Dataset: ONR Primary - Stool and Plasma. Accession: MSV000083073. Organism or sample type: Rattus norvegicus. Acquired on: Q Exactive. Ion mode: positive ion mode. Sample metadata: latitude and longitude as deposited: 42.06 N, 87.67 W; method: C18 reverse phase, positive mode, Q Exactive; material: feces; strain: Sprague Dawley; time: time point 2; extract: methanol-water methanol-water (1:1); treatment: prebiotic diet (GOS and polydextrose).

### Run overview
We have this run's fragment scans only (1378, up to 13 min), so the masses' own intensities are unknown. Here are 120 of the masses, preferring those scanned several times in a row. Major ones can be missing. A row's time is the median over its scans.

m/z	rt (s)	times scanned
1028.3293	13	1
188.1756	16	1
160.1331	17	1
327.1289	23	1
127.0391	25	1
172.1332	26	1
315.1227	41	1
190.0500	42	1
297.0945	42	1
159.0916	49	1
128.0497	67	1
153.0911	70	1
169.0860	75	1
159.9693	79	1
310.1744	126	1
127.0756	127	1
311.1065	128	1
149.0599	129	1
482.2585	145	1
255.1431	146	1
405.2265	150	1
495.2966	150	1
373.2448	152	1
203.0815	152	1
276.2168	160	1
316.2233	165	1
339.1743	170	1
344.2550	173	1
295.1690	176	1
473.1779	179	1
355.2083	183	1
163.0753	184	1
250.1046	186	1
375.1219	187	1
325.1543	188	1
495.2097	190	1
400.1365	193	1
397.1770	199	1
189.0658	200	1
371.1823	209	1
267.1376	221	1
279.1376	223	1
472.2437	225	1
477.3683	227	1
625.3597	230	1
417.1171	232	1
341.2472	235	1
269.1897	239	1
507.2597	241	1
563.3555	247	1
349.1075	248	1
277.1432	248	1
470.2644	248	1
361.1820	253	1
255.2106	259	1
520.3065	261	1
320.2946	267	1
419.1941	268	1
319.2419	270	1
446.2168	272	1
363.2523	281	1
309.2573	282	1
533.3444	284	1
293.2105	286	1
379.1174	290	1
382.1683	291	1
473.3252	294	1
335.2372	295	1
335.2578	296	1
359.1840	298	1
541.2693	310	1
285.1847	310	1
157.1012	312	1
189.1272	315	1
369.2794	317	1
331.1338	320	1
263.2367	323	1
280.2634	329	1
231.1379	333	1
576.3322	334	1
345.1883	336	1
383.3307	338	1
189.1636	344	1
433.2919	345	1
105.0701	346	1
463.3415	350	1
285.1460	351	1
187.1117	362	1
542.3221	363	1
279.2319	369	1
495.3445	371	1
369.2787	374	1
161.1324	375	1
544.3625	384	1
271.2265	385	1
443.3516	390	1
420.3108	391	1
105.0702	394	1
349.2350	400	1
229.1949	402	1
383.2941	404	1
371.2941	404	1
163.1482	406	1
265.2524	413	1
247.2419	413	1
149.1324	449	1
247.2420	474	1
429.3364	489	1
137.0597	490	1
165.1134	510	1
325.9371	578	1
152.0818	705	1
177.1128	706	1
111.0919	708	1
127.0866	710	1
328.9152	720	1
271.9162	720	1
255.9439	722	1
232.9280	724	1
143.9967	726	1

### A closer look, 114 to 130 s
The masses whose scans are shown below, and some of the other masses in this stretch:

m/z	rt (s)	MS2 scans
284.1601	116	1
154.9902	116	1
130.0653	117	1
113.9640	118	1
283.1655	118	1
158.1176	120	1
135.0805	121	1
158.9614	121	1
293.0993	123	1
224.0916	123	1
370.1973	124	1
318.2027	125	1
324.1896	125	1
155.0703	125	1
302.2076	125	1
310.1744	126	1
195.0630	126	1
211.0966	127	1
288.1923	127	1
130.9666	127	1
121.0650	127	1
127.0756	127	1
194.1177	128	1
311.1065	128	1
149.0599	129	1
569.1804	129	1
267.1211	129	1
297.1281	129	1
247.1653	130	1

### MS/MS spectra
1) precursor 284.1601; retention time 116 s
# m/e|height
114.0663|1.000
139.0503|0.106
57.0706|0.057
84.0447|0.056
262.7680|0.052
Fragments with one fitting formula: 139.0503 C6H7N2O2+, 114.0663 C4H8N3O+, 84.0447 C4H6NO+. Tentative formulas, best first: C13H22N3O4+, score 0.76. Top candidate: [M+H]+ of C13H21N3O4. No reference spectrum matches.

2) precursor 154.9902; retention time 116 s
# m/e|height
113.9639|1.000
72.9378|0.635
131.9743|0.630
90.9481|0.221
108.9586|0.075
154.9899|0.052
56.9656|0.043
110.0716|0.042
Reads as inorganic or metal-containing ion. Confidence 0.80.

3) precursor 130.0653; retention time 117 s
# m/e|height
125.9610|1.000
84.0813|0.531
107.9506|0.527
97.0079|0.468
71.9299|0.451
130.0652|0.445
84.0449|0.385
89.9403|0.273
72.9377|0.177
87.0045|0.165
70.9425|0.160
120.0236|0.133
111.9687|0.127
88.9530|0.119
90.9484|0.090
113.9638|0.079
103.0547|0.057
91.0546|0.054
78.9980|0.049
Tentative composition C9H8N+. Some main peaks are unassigned, so the spectrum may be mixed.

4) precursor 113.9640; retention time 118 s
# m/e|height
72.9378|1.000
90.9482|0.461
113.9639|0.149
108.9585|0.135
Likely iron adduct ion: FeC2H4NO+. Confidence 0.97.

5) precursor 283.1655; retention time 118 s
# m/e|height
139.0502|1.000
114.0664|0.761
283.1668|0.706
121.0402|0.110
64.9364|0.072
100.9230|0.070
Tentative composition C14H23N2O4+. Another ion of the same compound would help confirm this. Confidence 0.63.

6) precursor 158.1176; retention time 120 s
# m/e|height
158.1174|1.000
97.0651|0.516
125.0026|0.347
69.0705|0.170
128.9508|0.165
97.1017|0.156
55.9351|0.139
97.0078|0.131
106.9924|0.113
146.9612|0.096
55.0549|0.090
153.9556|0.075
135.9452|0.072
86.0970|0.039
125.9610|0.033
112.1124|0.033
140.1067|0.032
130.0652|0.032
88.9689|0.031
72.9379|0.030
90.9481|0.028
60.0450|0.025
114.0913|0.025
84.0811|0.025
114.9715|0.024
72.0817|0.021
Composition C8H16NO2+; not identified further.

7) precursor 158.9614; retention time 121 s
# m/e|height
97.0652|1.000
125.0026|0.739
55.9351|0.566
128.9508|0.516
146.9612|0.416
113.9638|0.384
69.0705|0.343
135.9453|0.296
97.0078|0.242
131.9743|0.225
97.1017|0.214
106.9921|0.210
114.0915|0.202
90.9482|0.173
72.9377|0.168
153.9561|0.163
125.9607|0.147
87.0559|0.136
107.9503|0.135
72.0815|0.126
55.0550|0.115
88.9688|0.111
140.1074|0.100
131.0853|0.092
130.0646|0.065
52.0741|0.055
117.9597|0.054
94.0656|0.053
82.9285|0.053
Reads as salt cluster ion. A better scan would help confirm this. Confidence 0.94.

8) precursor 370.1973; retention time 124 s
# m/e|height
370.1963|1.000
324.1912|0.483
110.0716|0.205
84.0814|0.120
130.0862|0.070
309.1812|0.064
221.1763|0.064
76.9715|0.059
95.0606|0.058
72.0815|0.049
Ion C17H28N3O6+, likely [M+H]+ of C17H27N3O6; structure open. Confidence 0.85.
Structure candidates for C17H27N3O6 [M+H]+, most likely first: O=C(O)CCCCCCCCC(O)C(=O)NC(Cc1cnc[nH]1)C(=O)O (in silico), p=9%; O=C(O)CCCCCCCC(O)CC(=O)NC(Cc1cnc[nH]1)C(=O)O (in silico), p=5%; none of these, p=86%

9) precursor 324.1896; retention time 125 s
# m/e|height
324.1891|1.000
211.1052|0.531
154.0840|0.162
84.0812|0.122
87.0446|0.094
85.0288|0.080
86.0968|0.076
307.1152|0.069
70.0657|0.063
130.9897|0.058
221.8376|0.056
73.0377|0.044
Ion C14H27N3NaO4+, likely [M+Na]+ of C14H27N3O4; structure open. Confidence 0.91.

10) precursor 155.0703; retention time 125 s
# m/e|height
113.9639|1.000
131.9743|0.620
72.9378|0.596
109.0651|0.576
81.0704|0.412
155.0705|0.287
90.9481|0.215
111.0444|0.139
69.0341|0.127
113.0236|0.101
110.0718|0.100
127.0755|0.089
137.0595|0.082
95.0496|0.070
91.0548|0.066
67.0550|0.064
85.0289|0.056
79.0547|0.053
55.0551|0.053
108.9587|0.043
Neutral losses: C3H6 to 113.0236, CH2O2 to 109.0651, C2H2O3 to 81.0704. Composition C8H11O3+; not identified further. Some main peaks are unassigned, so the spectrum may be mixed.

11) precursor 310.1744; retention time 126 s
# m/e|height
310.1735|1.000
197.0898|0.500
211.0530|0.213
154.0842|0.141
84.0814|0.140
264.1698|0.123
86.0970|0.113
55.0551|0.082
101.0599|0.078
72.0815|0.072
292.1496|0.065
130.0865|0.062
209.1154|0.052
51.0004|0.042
Neutral losses: CH2O2 to 264.1698. Tentative composition C13H25N3NaO4+. Confidence 0.60.

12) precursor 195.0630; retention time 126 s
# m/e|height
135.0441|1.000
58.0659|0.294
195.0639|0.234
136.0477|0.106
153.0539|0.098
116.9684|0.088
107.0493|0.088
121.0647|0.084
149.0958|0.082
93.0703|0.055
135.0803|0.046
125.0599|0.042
Tentative composition C8H12NaO4+. Another ion of the same compound would help confirm this. Confidence 0.51.

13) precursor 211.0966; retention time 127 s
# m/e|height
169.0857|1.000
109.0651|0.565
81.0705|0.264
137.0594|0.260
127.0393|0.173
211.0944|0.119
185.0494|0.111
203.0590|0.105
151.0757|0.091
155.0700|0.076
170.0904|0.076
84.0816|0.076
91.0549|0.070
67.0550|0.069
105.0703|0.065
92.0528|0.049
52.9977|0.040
Neutral losses: C2H2O to 169.0857. Ion C11H15O4+, likely [M+H]+ of C11H14O4; structure open. Confidence 0.87.

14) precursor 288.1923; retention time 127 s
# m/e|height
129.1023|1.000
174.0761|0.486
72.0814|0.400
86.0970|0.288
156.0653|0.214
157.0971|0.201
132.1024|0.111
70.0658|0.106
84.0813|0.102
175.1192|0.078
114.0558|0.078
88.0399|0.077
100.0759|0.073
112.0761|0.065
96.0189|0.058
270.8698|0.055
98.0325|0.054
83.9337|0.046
Tentative composition C13H26N3O4+. Another ion of the same compound would help confirm this. Confidence 0.69.

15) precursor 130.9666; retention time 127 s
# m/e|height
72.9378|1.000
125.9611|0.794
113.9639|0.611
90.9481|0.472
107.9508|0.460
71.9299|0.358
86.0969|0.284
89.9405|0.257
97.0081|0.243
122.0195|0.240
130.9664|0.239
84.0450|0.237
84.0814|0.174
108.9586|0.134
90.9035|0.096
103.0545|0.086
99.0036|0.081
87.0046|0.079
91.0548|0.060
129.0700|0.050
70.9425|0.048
Reads as inorganic or metal-containing ion. Confidence 0.80.

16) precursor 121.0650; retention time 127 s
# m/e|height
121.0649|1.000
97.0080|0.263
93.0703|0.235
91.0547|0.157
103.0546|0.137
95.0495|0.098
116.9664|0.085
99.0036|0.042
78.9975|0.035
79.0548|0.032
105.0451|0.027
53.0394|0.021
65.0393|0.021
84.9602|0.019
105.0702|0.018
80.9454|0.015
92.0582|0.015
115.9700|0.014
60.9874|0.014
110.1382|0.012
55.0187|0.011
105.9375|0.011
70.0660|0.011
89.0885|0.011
Neutral losses: H2O to 103.0546, CO to 93.0703, CH2O to 91.0547, C2H2O to 79.0548. Composition C8H9O+; not identified further. A better scan would help confirm this. Confidence 0.98.

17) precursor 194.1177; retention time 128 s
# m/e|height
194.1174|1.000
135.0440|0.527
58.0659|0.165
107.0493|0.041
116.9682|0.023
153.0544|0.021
Neutral losses: C3H9N to 135.0440. Tentatively (4-carboxyphenyl)methyl-trimethylazanium, C[N+](C)(C)Cc1ccc(C(=O)O)cc1 (C11H16NO2, [M]+). Confidence 0.56.
Structure candidates for C11H16NO2 [M]+, most likely first: (4-carboxyphenyl)methyl-trimethylazanium, C[N+](C)(C)Cc1ccc(C(=O)O)cc1, p=56%; (3-carboxyphenyl)methyl-trimethylazanium, C[N+](C)(C)Cc1cccc(C(=O)O)c1, p=6%; none of these, p=38%

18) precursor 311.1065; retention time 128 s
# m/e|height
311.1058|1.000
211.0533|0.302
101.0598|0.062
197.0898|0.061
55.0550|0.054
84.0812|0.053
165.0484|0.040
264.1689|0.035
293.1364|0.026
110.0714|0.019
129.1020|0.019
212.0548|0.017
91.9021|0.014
Neutral losses: C6H10O4 to 165.0484. Fragments with one fitting formula: 129.1020 C6H13N2O+, 110.0714 C5H8N3+, 101.0598 C5H9O2+, 84.0812 C5H10N+. Commonly read as 84.0812 (lysine or pipecolate immonium), though other structures fit. No confident formula. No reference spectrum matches.

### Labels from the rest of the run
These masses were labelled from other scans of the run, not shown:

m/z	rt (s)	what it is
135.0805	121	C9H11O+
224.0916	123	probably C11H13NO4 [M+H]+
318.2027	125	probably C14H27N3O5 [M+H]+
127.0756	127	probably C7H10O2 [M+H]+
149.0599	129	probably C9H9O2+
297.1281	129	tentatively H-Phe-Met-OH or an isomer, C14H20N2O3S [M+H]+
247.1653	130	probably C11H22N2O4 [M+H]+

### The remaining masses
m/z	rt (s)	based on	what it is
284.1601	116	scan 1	unknown
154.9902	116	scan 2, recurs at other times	probably an inorganic or metal-containing ion (perhaps background, or a peak's tail)
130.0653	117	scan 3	tentatively C9H8N+ (the spectrum may be mixed)
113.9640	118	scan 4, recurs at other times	probably an iron adduct ion (perhaps background, or a peak's tail)
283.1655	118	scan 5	tentatively C14H23N2O4+
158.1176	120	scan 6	probably C8H16NO2+
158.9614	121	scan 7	probably a salt cluster ion
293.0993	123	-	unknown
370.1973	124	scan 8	probably C17H27N3O6 [M+H]+
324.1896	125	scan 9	probably C14H27N3O4 [M+Na]+
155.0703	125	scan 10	probably C8H11O3+ (the spectrum may be mixed)
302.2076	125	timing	probably [M+H]+ of the molecule that gives 324.1896 (C14H27N3O4)
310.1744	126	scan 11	tentatively C13H25N3NaO4+
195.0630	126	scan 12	tentatively C8H12NaO4+
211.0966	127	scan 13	probably C11H14O4 [M+H]+
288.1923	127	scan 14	tentatively C13H26N3O4+
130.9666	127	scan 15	probably an inorganic or metal-containing ion
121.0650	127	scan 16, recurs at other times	probably C8H9O+ (perhaps background, or a peak's tail)
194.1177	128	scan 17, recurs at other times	tentatively (4-carboxyphenyl)methyl-trimethylazanium, C11H16NO2 [M]+, usually a lab contaminant (perhaps background, or a peak's tail)
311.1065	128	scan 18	unknown
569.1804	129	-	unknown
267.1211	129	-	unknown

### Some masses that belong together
- At 125 s, 2 masses probably come from one molecule, C14H27N3O4: 324.1896 [M+Na]+ and 302.2076 [M+H]+.